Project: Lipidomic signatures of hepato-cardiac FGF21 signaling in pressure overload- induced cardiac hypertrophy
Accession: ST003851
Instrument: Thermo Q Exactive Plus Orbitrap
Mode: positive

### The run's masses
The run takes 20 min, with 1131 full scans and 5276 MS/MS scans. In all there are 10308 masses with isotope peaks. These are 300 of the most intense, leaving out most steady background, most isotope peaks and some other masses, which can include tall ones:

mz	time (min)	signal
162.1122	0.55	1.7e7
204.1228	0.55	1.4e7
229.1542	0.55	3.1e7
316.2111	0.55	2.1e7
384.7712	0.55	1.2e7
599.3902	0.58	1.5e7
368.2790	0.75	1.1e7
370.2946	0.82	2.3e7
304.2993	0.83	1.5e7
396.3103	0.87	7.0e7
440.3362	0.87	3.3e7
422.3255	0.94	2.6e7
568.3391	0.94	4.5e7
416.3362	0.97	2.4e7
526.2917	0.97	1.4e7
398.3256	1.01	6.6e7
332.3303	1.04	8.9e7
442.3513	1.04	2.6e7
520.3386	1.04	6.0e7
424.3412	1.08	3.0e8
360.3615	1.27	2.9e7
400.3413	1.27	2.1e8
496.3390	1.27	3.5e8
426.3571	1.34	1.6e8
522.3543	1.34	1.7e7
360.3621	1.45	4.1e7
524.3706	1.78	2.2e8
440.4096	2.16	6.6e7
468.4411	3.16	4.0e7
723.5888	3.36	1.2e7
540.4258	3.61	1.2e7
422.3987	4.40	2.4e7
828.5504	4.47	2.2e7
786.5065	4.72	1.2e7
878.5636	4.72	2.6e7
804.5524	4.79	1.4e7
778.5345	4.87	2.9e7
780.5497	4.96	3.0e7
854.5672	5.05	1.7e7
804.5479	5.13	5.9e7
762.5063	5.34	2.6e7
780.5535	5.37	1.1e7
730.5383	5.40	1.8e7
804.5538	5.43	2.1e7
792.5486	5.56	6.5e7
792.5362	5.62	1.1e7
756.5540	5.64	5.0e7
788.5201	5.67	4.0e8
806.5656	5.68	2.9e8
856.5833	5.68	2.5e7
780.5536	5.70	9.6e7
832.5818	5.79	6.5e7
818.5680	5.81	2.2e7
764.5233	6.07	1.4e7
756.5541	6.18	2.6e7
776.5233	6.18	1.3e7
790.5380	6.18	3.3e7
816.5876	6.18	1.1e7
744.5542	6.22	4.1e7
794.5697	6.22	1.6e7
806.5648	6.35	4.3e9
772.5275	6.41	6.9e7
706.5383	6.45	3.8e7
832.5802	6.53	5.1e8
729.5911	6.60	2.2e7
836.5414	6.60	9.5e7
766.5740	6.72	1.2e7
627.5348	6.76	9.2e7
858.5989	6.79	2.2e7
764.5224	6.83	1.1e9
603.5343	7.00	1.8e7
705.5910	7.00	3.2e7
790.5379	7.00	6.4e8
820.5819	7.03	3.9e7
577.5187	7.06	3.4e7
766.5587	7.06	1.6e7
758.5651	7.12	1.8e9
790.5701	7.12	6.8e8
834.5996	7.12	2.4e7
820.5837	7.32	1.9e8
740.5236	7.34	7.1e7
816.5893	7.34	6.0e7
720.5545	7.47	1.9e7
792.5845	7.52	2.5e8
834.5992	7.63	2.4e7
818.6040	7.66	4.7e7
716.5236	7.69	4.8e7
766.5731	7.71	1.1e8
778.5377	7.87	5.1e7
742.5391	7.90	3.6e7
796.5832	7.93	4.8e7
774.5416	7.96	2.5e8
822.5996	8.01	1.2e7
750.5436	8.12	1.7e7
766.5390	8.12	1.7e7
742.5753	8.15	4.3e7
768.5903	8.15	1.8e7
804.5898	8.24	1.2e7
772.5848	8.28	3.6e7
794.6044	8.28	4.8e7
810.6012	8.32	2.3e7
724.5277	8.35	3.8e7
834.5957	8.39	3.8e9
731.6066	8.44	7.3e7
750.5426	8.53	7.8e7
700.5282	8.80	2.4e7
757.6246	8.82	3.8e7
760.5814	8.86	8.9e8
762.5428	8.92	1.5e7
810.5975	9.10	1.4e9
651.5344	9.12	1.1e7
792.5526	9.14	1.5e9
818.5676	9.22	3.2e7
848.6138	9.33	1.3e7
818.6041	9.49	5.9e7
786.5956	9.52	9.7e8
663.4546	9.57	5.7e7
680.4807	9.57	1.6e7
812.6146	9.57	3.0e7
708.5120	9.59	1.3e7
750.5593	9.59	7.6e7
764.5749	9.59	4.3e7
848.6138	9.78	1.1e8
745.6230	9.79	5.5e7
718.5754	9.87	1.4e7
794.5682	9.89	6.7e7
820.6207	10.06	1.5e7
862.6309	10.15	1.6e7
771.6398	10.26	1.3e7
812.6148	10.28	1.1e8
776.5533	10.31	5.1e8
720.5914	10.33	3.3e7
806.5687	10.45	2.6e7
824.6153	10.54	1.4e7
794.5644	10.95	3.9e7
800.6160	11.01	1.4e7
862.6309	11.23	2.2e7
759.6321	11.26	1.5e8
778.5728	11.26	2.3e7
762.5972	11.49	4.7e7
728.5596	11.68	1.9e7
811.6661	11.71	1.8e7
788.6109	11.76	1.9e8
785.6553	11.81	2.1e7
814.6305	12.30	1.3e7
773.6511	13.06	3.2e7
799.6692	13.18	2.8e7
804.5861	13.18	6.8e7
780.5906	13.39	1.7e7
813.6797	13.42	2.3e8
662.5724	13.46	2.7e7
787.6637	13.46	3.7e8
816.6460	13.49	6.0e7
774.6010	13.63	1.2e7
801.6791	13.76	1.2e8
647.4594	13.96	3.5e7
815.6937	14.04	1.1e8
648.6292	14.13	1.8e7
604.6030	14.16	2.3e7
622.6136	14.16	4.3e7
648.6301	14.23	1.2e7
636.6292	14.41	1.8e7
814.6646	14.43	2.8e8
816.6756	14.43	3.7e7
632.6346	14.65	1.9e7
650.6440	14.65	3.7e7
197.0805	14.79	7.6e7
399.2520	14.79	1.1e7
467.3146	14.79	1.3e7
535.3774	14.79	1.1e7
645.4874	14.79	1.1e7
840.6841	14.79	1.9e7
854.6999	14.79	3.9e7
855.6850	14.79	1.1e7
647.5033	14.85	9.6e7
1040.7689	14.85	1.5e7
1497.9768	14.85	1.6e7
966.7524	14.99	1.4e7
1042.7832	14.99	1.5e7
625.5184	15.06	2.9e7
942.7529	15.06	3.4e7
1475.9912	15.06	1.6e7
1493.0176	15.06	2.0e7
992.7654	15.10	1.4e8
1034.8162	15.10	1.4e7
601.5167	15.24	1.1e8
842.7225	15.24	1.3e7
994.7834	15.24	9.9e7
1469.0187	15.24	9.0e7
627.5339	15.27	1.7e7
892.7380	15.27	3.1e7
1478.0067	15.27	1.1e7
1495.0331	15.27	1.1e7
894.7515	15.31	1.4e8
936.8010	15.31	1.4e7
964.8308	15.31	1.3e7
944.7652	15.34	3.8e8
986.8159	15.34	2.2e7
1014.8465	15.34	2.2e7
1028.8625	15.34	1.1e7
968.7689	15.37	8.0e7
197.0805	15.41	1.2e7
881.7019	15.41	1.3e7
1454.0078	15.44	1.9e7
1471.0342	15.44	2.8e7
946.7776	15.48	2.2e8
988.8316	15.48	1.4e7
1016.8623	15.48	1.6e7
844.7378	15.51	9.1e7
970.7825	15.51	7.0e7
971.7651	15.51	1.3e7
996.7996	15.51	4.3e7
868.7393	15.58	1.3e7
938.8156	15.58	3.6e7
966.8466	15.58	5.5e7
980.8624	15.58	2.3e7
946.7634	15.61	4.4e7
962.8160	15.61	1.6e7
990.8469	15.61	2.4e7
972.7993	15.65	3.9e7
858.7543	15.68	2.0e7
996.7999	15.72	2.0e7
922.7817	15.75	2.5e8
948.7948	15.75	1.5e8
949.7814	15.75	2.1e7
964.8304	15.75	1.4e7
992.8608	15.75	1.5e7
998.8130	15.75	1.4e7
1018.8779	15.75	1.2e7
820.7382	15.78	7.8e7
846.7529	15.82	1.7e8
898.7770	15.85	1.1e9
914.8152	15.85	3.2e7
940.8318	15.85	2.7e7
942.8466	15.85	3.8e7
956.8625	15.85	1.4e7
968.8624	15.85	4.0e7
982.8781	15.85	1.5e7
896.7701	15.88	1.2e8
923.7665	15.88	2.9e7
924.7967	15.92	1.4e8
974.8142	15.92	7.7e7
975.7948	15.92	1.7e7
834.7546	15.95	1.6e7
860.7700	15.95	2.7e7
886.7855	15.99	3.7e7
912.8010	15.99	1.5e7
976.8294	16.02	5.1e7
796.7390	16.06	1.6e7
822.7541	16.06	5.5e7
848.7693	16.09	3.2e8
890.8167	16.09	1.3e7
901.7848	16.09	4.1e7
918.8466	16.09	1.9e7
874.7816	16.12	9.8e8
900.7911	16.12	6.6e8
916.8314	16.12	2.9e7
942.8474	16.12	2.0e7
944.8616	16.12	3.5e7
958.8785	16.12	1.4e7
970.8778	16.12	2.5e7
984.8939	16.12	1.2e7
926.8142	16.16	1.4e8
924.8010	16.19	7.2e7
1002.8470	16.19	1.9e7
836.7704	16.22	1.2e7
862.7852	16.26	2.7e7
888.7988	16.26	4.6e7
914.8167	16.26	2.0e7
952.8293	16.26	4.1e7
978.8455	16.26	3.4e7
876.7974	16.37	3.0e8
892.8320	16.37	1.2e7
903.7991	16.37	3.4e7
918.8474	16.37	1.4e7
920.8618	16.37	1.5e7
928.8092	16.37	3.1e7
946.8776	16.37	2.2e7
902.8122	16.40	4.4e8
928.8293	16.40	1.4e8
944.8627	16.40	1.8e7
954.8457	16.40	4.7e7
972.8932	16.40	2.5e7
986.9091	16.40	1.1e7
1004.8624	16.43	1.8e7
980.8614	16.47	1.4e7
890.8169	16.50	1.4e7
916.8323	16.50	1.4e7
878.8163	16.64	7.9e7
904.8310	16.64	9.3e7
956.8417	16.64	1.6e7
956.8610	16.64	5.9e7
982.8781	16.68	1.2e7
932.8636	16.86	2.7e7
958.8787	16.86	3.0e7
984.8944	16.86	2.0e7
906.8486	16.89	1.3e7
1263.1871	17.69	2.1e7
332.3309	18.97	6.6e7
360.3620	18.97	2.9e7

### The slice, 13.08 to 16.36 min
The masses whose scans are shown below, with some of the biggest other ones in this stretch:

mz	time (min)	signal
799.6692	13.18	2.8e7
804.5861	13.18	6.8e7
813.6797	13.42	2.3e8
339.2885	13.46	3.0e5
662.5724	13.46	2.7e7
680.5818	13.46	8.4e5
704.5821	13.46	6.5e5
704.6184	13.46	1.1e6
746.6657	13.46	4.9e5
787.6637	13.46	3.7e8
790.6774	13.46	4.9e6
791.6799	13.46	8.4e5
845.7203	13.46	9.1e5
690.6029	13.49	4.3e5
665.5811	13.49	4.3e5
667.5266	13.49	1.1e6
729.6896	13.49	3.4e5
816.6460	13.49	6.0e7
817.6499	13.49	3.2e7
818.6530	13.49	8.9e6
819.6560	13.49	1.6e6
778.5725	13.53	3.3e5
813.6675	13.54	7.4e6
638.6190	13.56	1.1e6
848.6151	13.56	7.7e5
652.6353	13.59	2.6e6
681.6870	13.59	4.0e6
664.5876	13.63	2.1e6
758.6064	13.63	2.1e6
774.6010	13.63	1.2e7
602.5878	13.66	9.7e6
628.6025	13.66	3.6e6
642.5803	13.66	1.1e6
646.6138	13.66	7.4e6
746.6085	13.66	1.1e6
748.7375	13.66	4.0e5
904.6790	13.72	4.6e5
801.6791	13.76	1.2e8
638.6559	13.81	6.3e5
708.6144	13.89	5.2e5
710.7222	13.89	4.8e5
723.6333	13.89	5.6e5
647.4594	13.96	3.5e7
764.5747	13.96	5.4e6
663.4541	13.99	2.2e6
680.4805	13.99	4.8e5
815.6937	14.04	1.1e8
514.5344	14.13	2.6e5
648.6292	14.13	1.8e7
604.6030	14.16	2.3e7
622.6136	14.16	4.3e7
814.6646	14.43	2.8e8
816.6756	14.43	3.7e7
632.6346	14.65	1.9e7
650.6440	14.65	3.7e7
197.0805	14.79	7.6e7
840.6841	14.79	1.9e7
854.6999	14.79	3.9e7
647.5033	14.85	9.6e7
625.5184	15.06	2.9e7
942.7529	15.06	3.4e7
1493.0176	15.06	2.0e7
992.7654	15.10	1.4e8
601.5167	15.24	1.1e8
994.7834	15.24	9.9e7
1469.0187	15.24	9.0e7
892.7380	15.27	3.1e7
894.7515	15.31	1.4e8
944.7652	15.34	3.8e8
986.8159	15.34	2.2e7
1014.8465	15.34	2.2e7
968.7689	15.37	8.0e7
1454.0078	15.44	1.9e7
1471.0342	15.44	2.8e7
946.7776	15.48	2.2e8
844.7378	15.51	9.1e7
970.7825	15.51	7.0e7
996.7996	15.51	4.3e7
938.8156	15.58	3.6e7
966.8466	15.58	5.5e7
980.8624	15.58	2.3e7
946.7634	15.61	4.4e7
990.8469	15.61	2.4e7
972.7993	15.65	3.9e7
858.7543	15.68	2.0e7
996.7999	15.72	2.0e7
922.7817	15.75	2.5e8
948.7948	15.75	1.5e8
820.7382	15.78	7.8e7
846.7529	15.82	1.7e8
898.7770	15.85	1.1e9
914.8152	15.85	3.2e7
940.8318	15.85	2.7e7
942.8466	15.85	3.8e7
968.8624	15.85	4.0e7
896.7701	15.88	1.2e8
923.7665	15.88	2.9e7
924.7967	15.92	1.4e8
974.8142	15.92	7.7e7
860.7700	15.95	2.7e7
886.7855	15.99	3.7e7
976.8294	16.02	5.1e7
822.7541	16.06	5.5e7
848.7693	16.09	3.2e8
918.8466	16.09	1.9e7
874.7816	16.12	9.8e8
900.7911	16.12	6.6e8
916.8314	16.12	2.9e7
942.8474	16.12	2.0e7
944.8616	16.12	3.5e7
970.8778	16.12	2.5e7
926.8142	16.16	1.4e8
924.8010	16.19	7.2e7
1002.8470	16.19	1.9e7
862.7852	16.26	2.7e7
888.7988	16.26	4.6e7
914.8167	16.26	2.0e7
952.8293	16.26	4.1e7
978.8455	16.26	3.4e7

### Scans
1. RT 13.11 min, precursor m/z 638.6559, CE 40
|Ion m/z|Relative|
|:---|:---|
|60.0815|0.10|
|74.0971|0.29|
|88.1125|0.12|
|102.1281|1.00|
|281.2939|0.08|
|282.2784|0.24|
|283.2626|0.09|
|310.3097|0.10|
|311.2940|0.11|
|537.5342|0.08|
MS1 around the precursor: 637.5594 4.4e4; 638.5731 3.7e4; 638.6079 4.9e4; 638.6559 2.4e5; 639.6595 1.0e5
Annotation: Small ions: 102.1281 C6H16N+, 88.1125 C5H14N+, 74.0971 C4H12N+, 60.0815 C3H10N+. Formula candidates: C45H84N+ 0.21.

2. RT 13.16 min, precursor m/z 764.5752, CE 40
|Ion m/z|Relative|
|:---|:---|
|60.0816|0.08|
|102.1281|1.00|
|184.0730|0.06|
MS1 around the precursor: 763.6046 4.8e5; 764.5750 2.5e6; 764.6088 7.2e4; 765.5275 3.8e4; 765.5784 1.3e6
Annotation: Small ions: 102.1281 C6H16N+, 60.0816 C3H10N+.

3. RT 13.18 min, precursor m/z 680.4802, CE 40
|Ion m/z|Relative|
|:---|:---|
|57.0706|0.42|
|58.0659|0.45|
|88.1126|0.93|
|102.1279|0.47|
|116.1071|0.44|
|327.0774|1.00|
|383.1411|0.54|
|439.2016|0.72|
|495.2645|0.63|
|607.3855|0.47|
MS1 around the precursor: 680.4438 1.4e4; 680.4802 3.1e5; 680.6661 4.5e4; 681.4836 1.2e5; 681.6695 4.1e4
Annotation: Ion formula probably C42H67NO4P+.
Peaks:
- 495.2645 = C30H40O4P+
- 383.1411 = C22H24O4P+
- 327.0774 = C18H16O4P+
- 57.0706 = C4H9+

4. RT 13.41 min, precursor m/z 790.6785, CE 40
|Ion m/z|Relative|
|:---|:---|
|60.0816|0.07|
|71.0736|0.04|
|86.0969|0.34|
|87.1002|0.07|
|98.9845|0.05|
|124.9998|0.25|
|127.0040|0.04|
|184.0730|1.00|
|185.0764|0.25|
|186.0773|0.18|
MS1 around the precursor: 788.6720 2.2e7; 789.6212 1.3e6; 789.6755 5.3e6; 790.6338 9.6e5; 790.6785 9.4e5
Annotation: A weak lead: SM 39:1;O2, C44H89N2O6P, [M+NH4]+. This ion alone may not settle the call. The spectrum may be mixed.
Peaks:
- 124.9998 = C2H6O4P+
- 98.9845 = H4O4P+
- 86.0969 = C5H12N+
- 60.0816 = C3H10N+

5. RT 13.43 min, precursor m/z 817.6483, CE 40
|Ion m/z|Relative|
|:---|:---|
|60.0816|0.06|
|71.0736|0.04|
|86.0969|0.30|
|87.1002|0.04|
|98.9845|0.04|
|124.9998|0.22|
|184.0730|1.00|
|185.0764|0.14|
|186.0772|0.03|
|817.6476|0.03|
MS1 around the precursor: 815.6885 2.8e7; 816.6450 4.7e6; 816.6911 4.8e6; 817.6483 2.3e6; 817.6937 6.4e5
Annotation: [M+H]+ of PC 38:1, C46H90NO8P. What was isolated is the M+1 isotope of that ion.

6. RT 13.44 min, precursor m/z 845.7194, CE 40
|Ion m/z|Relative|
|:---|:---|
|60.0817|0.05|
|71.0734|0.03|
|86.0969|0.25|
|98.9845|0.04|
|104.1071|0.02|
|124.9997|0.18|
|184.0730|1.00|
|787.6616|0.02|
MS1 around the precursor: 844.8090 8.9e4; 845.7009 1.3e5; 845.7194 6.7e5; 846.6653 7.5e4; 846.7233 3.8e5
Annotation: Small ions: 86.0969 C5H12N+, 60.0817 C3H10N+.

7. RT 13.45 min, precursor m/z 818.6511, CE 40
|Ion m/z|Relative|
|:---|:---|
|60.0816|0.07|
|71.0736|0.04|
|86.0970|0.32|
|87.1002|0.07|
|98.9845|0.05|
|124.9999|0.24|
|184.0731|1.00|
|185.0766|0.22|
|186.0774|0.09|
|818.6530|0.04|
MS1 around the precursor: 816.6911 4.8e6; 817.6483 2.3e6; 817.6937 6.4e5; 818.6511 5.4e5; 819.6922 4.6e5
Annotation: Probably PC 38:1, C46H90NO8P, as [M+H]+. What was isolated is the M+2 isotope of that ion.

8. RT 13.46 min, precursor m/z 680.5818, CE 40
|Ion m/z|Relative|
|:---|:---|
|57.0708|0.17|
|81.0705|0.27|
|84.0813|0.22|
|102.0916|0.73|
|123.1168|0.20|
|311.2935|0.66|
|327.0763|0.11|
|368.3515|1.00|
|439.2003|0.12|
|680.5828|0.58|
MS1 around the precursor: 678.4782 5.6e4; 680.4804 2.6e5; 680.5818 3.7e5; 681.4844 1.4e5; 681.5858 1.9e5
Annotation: Ion formula probably C41H78NO6+. This spectrum alone may not be enough to confirm it.
Peaks:
- 680.5828 = C41H78NO6+ (precursor)
- 368.3515 = C23H46NO2+
- 123.1168 = C9H15+
- 81.0705 = C6H9+
- 57.0708 = C4H9+

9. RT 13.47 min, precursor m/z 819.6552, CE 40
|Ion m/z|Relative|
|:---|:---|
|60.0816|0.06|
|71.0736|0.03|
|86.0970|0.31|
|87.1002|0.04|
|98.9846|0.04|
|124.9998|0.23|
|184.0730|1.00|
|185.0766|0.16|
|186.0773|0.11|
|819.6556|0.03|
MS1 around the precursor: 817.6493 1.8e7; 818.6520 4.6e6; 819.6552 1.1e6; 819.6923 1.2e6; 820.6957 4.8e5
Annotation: Likely formula C45H88NO8P ([M+NH4]+, ion C45H92N2O8P+). The spectrum may be mixed.
Peaks:
- 819.6556 = C45H92N2O8P+ (precursor)
- 184.0730 = C5H15NO4P+
- 124.9998 = C2H6O4P+
- 86.0970 = C5H12N+
- 60.0816 = C3H10N+

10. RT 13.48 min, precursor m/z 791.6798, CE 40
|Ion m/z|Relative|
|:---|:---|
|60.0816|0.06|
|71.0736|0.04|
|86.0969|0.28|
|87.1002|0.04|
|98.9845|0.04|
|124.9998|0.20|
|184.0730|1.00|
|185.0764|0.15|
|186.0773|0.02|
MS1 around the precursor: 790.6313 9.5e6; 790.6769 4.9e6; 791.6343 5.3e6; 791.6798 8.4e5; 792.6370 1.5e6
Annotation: Probably SM 40:0;O2, C45H93N2O6P, as [M+H]+. What was isolated is the M+2 isotope of that ion. The spectrum may be mixed.

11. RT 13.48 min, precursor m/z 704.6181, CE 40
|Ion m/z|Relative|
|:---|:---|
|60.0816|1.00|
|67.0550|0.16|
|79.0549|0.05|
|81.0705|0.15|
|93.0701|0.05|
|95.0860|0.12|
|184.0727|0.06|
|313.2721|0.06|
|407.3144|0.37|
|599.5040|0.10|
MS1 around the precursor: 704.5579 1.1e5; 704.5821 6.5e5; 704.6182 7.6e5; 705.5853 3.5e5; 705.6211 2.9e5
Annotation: Small ions: 95.0860 C7H11+, 93.0701 C7H9+, 81.0705 C6H9+, 79.0549 C6H7+, 67.0550 C5H7+, 60.0816 C3H10N+. The spectrum may be mixed.

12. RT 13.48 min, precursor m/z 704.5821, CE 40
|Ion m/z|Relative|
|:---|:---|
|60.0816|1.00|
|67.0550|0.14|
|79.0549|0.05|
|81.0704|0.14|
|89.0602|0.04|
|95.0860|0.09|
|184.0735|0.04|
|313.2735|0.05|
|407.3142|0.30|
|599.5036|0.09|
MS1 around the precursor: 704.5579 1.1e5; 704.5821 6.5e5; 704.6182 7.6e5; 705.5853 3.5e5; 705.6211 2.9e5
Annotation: Ion formula probably C43H78NO6+. The spectrum may be mixed.
Peaks:
- 599.5036 = C39H67O4+
- 313.2735 = C19H37O3+
- 95.0860 = C7H11+
- 81.0704 = C6H9+
- 79.0549 = C6H7+
- 67.0550 = C5H7+

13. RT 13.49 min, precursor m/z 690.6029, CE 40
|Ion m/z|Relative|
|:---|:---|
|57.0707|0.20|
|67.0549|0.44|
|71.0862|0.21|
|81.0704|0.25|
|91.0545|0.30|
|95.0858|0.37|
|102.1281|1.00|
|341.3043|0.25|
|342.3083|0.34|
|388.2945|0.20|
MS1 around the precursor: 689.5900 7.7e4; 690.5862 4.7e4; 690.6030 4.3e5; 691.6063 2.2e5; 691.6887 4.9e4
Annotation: Ion formula probably C43H80NO5+.
Peaks:
- 341.3043 = C21H41O3+
- 95.0858 = C7H11+
- 91.0545 = C7H7+
- 81.0704 = C6H9+
- 71.0862 = C5H11+
- 67.0549 = C5H7+
- 57.0707 = C4H9+

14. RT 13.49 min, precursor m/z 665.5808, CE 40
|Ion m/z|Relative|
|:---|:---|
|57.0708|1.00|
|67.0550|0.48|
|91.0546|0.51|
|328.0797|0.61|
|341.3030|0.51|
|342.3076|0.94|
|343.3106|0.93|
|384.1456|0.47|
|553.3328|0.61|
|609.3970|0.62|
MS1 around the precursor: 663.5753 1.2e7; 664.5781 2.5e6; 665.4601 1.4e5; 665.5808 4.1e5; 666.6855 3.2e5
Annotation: Small ions: 91.0546 C7H7+, 67.0550 C5H7+, 57.0708 C4H9+. Commonly read as 91.0546 (benzyl or tropylium), though other structures fit.

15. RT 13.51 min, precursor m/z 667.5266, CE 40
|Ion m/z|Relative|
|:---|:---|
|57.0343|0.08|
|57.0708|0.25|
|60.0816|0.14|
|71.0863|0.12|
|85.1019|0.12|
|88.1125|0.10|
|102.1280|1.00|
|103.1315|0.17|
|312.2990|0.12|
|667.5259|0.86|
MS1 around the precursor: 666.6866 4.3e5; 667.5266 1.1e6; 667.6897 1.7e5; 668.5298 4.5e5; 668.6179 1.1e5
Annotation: Ion formula probably C41H72NaO5+. This ion alone may not settle the call. Some main peaks are unassigned, so the spectrum may be mixed.

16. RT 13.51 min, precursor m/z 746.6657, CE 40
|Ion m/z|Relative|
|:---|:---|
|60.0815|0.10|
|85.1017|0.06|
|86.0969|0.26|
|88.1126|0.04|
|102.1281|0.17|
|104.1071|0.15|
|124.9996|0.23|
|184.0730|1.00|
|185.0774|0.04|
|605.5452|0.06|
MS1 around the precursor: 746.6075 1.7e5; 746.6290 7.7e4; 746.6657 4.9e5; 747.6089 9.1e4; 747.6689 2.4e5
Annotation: Small ions: 104.1071 C5H14NO+, 102.1281 C6H16N+, 86.0969 C5H12N+, 85.1017 C6H13+, 60.0815 C3H10N+.

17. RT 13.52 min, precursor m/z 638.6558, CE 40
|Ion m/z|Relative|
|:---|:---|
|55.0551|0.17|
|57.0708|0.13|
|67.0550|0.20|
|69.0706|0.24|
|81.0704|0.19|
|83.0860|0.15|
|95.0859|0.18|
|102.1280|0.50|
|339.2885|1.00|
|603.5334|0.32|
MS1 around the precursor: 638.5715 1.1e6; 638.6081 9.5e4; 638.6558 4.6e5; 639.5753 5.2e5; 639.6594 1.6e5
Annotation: Small ions: 102.1280 C6H16N+, 95.0859 C7H11+, 83.0860 C6H11+, 81.0704 C6H9+, 69.0706 C5H9+, 67.0550 C5H7+, 57.0708 C4H9+, 55.0551 C4H7+. The spectrum may be mixed.

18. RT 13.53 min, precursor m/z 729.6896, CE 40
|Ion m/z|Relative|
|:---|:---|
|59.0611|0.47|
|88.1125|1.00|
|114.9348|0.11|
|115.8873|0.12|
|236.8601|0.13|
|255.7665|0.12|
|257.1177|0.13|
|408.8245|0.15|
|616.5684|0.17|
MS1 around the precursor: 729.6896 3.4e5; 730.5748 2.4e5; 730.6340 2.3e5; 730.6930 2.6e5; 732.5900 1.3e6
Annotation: Small ions: 88.1125 C5H14N+, 59.0611 C2H7N2+.

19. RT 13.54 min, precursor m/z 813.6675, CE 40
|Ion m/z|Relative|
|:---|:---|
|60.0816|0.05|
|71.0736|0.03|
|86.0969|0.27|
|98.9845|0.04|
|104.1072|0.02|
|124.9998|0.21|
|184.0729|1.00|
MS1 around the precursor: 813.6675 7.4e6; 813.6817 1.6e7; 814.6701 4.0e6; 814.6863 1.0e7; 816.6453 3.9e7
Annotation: Small ions: 86.0969 C5H12N+, 60.0816 C3H10N+. The spectrum may be mixed.

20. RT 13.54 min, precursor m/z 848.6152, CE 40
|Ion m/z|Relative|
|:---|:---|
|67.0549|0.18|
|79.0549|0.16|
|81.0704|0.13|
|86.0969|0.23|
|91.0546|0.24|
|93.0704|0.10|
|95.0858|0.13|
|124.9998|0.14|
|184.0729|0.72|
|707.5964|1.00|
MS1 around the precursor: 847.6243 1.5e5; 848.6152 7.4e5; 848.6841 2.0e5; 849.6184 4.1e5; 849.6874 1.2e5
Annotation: Composition C49H87NO8P+; not identified further.
Peaks:
- 184.0729 = C5H15NO4P+
- 124.9998 = C2H6O4P+
- 95.0858 = C7H11+
- 93.0704 = C7H9+
- 91.0546 = C7H7+
- 86.0969 = C5H12N+
- 81.0704 = C6H9+
- 79.0549 = C6H7+
- 67.0549 = C5H7+

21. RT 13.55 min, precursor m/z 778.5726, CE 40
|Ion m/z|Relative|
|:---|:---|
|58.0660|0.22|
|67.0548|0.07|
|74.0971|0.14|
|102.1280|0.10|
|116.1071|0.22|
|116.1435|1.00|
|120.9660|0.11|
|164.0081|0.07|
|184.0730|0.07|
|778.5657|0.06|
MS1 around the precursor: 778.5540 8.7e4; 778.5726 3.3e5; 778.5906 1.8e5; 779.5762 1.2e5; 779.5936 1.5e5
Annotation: Probably PE O-38:3, C43H82NO7P, as [M+Na]+. This ion alone may not settle the call.
Peaks:
- 778.5657 = C43H82NNaO7P+ (precursor)
- 164.0081 = C2H8NNaO4P+
- 116.1435 = C7H18N+
- 116.1071 = C6H14NO+
- 102.1280 = C6H16N+
- 74.0971 = C4H12N+
- 67.0548 = C5H7+
- 58.0660 = C3H8N+

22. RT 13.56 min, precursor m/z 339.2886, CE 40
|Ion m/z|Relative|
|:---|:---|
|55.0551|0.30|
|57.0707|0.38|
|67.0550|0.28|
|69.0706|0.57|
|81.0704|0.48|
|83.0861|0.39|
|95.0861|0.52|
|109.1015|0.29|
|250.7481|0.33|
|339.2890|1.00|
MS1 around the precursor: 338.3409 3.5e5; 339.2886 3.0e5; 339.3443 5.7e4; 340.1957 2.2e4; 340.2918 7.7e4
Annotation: Likely formula C21H40O4 ([M+H-H2O]+, ion C21H39O3+). A better scan would help confirm this.
Peaks:
- 339.2890 = C21H39O3+ (precursor)
- 109.1015 = C8H13+
- 95.0861 = C7H11+
- 83.0861 = C6H11+
- 81.0704 = C6H9+
- 69.0706 = C5H9+
- 67.0550 = C5H7+
- 57.0707 = C4H9+
- 55.0551 = C4H7+

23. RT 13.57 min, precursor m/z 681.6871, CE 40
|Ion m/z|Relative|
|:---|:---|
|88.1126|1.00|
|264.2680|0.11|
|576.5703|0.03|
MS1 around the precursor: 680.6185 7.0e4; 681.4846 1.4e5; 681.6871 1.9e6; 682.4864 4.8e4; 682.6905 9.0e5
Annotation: Formula candidates: C43H89N2O3+ 0.57. The first would be C43H88N2O3 as [M+H]+. If C43H89N2O3+: assigned product ions: 264.2680 C18H34N+, 88.1126 C5H14N+.

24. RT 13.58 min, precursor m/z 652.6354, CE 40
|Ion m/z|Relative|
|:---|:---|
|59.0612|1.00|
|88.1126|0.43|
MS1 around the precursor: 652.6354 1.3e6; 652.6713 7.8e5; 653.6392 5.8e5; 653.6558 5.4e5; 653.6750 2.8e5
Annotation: Small ions: 88.1126 C5H14N+, 59.0612 C2H7N2+.

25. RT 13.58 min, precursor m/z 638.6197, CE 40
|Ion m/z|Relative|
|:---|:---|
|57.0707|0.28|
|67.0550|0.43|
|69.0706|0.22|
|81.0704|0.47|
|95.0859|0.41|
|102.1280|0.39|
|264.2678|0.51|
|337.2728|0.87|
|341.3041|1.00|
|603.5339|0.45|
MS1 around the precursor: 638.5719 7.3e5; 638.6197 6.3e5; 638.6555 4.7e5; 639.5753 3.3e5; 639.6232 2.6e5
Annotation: Small ions: 102.1280 C6H16N+, 95.0859 C7H11+, 81.0704 C6H9+, 69.0706 C5H9+, 67.0550 C5H7+, 57.0707 C4H9+. The spectrum may be mixed.

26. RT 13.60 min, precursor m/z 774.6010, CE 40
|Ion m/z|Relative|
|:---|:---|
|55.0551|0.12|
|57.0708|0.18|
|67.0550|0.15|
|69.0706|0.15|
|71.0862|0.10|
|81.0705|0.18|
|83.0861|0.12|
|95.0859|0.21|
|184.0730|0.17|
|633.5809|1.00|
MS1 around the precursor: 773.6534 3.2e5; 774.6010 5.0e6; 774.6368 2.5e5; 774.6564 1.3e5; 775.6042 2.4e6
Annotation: Composition C43H85NO8P+; not identified further.
Peaks:
- 633.5809 = C41H77O4+
- 184.0730 = C5H15NO4P+
- 95.0859 = C7H11+
- 83.0861 = C6H11+
- 81.0705 = C6H9+
- 71.0862 = C5H11+
- 69.0706 = C5H9+
- 67.0550 = C5H7+
- 57.0708 = C4H9+
- 55.0551 = C4H7+

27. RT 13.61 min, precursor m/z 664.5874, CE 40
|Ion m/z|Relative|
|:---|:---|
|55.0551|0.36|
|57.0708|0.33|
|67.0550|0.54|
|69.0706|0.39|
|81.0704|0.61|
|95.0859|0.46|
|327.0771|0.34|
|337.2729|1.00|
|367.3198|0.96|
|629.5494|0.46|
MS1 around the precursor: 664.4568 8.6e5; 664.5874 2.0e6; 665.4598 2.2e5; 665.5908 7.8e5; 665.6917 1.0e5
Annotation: Fragments are those of a diacylglycerol. Mass fits DG 18:2_20:1, C41H74O5, as [M+NH4]+.
Peaks:
- 629.5494 = C41H73O4+ loss of H2O + NH3
- 367.3198 = C23H43O3+
- 337.2729 = C21H37O3+
- 95.0859 = C7H11+
- 81.0704 = C6H9+
- 69.0706 = C5H9+
- 67.0550 = C5H7+
- 57.0708 = C4H9+
- 55.0551 = C4H7+

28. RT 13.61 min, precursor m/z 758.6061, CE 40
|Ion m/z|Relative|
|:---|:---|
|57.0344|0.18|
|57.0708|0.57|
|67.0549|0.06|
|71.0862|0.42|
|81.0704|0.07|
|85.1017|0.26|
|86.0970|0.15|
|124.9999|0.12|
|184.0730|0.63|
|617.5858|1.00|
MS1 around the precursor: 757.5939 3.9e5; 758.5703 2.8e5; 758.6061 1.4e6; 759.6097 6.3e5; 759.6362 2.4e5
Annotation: The ion is best explained as C43H85NO7P+.
Peaks:
- 617.5858 = C41H77O3+
- 184.0730 = C5H15NO4P+
- 124.9999 = C2H6O4P+
- 86.0970 = C5H12N+
- 85.1017 = C6H13+
- 81.0704 = C6H9+
- 71.0862 = C5H11+
- 67.0549 = C5H7+
- 57.0708 = C4H9+
- 57.0344 = C3H5O+

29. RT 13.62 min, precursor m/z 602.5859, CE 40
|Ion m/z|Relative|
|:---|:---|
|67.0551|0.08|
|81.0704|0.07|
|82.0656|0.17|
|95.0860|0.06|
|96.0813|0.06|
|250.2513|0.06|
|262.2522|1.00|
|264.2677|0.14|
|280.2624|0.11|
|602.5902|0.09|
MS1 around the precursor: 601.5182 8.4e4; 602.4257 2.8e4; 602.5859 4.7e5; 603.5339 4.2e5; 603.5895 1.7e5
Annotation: Composition C40H76NO2+; not identified further. Likely class: Fatty Acyls.
Peaks:
- 602.5902 = C40H76NO2+ (precursor)
- 262.2522 = C18H32N+
- 96.0813 = C6H10N+
- 95.0860 = C7H11+
- 82.0656 = C5H8N+
- 81.0704 = C6H9+
- 67.0551 = C5H7+

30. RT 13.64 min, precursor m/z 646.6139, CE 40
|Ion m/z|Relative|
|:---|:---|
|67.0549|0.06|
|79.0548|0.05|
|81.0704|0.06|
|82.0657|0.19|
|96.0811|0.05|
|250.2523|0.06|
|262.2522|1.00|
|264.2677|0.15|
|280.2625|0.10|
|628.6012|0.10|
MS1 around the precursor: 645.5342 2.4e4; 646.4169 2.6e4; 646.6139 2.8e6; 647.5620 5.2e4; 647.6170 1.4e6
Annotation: Composition C42H80NO3+; not identified further.

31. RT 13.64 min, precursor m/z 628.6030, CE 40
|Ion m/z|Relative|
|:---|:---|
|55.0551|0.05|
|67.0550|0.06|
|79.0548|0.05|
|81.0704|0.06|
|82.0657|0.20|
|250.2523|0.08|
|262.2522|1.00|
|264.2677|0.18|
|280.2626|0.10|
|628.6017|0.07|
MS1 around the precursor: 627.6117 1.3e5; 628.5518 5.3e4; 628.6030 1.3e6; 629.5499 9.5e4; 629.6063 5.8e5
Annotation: Composition C42H78NO2+; not identified further.
Peaks:
- 628.6017 = C42H78NO2+ (precursor)
- 262.2522 = C18H32N+
- 250.2523 = C17H32N+
- 82.0657 = C5H8N+
- 81.0704 = C6H9+
- 79.0548 = C6H7+
- 67.0550 = C5H7+
- 55.0551 = C4H7+

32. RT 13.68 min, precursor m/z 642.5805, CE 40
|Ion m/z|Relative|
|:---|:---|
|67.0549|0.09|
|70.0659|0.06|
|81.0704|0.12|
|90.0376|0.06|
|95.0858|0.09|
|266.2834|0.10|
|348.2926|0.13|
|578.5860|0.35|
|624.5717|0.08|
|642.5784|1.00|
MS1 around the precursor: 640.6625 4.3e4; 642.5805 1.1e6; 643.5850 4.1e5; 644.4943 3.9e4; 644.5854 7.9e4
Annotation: Precursor loses H2O to 624.5717. Small ions: 95.0858 C7H11+, 81.0704 C6H9+, 70.0659 C4H8N+, 67.0549 C5H7+. Commonly read as 70.0659 (proline immonium), though other structures fit.

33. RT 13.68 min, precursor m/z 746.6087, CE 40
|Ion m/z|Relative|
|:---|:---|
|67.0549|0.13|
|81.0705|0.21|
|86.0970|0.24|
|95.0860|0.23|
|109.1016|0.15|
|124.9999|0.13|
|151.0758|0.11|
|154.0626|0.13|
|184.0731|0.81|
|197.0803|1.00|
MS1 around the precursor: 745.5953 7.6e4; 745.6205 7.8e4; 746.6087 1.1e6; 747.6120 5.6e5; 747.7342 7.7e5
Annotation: Level 4: C42H85NO7P+.
Peaks:
- 197.0803 = C10H13O4+
- 184.0731 = C5H15NO4P+
- 154.0626 = C4H13NO3P+
- 151.0758 = C9H11O2+
- 124.9999 = C2H6O4P+
- 109.1016 = C8H13+
- 95.0860 = C7H11+
- 86.0970 = C5H12N+
- 81.0705 = C6H9+
- 67.0549 = C5H7+

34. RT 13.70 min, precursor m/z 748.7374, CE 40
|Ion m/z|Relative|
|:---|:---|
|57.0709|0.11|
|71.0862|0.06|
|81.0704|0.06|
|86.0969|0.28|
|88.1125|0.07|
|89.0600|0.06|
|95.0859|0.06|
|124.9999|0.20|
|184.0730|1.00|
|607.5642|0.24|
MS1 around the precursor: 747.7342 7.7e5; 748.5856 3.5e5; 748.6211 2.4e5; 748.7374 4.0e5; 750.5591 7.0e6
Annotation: Small ions: 95.0859 C7H11+, 89.0600 C4H9O2+, 88.1125 C5H14N+, 86.0969 C5H12N+, 81.0704 C6H9+, 71.0862 C5H11+, 57.0709 C4H9+. The spectrum may be mixed.

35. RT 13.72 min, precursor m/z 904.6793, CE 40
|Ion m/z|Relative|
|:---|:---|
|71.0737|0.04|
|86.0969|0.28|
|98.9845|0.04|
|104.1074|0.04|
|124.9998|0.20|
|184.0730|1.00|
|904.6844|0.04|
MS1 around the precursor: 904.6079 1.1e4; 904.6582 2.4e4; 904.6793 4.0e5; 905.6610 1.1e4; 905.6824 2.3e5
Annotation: Composition C53H95NO8P+; not identified further.
Peaks:
- 904.6844 = C53H95NO8P+ (precursor)
- 184.0730 = C5H15NO4P+
- 124.9998 = C2H6O4P+
- 98.9845 = H4O4P+
- 86.0969 = C5H12N+

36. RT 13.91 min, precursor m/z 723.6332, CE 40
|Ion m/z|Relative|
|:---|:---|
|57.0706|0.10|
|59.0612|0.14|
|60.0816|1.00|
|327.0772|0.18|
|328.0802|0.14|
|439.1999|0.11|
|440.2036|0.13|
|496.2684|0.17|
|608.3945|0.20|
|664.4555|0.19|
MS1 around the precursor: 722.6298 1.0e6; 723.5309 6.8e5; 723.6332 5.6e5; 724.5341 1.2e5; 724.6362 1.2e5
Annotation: Small ions: 60.0816 C3H10N+, 59.0612 C2H7N2+, 57.0706 C4H9+. The spectrum may be mixed.

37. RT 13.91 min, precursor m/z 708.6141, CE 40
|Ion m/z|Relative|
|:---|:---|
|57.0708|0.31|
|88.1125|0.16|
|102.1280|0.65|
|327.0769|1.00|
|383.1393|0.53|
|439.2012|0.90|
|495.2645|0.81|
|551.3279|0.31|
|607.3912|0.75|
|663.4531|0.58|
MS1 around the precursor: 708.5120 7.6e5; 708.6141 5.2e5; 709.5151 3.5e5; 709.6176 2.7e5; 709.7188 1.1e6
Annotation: Ion formula probably C43H82NO6+. This spectrum alone may not be enough to confirm it. Some main peaks are unassigned, so the spectrum may be mixed. The spectrum may be mixed.

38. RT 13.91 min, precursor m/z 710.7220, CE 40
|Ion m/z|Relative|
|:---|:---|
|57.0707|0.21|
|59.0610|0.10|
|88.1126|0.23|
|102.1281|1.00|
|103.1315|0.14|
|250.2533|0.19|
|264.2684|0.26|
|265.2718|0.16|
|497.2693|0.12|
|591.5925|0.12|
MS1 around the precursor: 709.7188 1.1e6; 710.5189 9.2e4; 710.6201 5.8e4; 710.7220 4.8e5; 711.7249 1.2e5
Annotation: Small ions: 102.1281 C6H16N+, 88.1126 C5H14N+, 59.0610 C2H7N2+, 57.0707 C4H9+.

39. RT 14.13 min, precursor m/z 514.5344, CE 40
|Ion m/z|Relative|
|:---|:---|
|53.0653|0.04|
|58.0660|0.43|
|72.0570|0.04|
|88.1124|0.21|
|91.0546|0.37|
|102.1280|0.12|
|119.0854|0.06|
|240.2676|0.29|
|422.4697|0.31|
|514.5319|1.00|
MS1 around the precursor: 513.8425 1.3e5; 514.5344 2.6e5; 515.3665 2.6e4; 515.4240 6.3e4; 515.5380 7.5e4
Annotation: Small ions: 119.0854 C9H11+, 102.1280 C6H16N+, 91.0546 C7H7+, 88.1124 C5H14N+, 58.0660 C3H8N+. Commonly read as 91.0546 (benzyl or tropylium), though other structures fit.

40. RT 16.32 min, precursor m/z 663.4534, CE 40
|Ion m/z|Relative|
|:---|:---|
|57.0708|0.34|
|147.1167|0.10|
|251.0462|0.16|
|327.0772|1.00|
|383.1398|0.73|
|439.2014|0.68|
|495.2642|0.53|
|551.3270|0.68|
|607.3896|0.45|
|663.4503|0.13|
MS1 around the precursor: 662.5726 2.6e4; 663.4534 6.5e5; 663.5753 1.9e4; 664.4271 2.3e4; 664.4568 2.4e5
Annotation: Small ions: 147.1167 C11H15+, 57.0708 C4H9+.

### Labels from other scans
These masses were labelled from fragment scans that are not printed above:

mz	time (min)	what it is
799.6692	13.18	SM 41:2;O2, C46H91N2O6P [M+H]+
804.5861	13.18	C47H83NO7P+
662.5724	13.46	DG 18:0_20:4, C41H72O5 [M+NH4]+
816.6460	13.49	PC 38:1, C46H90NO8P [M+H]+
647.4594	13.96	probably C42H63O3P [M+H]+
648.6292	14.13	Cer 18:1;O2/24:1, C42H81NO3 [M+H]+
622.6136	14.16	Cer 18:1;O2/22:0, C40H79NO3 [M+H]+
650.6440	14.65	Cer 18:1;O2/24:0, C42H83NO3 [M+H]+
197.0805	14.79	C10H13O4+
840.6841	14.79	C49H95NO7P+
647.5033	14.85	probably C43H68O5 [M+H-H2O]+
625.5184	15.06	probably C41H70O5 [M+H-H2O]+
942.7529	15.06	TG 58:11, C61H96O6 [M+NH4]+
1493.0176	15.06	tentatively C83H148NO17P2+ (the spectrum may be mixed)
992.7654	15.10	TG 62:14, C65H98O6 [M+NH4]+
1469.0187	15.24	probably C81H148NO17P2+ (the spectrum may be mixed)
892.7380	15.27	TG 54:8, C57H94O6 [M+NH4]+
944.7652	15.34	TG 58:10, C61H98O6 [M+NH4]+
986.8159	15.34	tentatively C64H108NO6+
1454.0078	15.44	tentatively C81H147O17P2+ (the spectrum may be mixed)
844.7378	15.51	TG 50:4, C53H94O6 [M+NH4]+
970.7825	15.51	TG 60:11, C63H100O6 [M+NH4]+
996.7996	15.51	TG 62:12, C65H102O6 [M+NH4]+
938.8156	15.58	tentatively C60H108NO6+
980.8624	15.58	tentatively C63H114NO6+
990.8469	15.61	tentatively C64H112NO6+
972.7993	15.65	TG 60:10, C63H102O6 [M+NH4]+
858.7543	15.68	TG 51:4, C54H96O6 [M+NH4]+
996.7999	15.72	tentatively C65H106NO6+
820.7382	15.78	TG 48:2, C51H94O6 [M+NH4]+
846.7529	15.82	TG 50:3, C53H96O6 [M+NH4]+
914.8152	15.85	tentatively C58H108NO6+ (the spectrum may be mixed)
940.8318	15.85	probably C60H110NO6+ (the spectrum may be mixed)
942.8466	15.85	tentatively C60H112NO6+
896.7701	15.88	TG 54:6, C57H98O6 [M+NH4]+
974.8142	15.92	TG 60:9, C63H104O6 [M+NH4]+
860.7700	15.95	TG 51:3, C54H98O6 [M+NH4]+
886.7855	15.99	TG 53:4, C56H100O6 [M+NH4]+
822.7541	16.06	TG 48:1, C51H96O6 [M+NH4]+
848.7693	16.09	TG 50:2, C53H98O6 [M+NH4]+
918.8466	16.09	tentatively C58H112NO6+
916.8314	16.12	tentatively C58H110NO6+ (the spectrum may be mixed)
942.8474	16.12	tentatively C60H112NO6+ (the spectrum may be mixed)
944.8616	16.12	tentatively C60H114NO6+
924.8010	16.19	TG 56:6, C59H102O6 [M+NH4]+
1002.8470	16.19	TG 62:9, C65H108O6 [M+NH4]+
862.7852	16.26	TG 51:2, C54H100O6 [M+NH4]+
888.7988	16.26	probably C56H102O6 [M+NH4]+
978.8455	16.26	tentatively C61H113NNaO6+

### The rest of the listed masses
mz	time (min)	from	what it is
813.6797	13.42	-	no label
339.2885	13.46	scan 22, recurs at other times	probably C21H40O4 [M+H-H2O]+ (perhaps background, or a peak's tail)
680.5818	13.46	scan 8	tentatively C41H78NO6+
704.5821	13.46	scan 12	tentatively C43H78NO6+ (the spectrum may be mixed)
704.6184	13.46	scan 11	no label
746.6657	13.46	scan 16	no label
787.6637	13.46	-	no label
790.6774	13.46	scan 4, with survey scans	probably an isotope peak of 787.6637, and not the ion that its scan alone suggests
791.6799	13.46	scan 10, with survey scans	probably an isotope peak of 787.6637
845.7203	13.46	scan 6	no label
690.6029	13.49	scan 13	tentatively C43H80NO5+
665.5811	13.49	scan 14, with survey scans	probably an isotope peak of 662.5724
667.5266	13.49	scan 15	tentatively C41H72NaO5+ (the spectrum may be mixed)
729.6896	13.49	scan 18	no label
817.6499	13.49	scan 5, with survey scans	probably an isotope peak of 816.6460
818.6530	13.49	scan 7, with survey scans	probably an isotope peak of 816.6460
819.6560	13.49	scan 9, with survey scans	probably an isotope peak of 816.6460, and not the ion that its scan alone suggests
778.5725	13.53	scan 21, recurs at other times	likely PE O-38:3, C43H82NO7P [M+Na]+ (perhaps background, or a peak's tail)
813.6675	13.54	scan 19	no label
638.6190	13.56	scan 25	no label
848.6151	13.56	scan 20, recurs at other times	C49H87NO8P+ (perhaps background, or a peak's tail)
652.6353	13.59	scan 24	no label
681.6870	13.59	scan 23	no label
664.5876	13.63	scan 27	DG 18:2_20:1, C41H74O5 [M+NH4]+
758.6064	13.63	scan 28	C43H85NO7P+
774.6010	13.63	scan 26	C43H85NO8P+
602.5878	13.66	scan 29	C40H76NO2+
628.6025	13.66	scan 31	C42H78NO2+
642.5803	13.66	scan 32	no label
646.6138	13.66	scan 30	probably C42H80NO3+
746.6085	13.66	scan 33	C42H85NO7P+
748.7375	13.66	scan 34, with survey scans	probably an isotope peak of 747.7343
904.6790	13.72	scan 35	C53H95NO8P+
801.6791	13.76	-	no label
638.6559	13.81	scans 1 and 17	no label
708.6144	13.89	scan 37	tentatively C43H82NO6+ (the spectrum may be mixed)
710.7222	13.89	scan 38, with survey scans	probably an isotope peak of 709.7188
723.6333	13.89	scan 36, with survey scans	probably an isotope peak of 722.6299
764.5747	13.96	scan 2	no label
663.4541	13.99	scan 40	no label
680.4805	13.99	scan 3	tentatively C42H67NO4P+
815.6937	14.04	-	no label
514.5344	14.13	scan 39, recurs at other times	no label (perhaps background, or a peak's tail)
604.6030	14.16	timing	probably [M+H-H2O]+ of the molecule that gives 622.6136 (Cer 18:1;O2/22:0)
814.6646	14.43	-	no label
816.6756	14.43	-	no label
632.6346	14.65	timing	probably [M+H-H2O]+ of the molecule that gives 650.6440 (Cer 18:1;O2/24:0)
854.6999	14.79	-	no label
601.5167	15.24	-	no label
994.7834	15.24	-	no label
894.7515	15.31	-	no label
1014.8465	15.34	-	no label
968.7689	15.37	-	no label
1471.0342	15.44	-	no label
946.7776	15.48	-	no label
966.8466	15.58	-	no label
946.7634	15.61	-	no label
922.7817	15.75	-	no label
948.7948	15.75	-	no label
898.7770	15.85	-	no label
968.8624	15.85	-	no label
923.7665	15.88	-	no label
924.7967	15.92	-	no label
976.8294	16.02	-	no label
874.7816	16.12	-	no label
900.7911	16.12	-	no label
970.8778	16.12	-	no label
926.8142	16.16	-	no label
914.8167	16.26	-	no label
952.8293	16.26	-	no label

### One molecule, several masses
- At 14.16 min, 2 masses probably come from one molecule, Cer 18:1;O2/22:0 (C40H79NO3): 622.6136 [M+H]+ and 604.6030 [M+H-H2O]+.
- At 14.65 min, 2 masses probably come from one molecule, Cer 18:1;O2/24:0 (C42H83NO3): 650.6440 [M+H]+ and 632.6346 [M+H-H2O]+.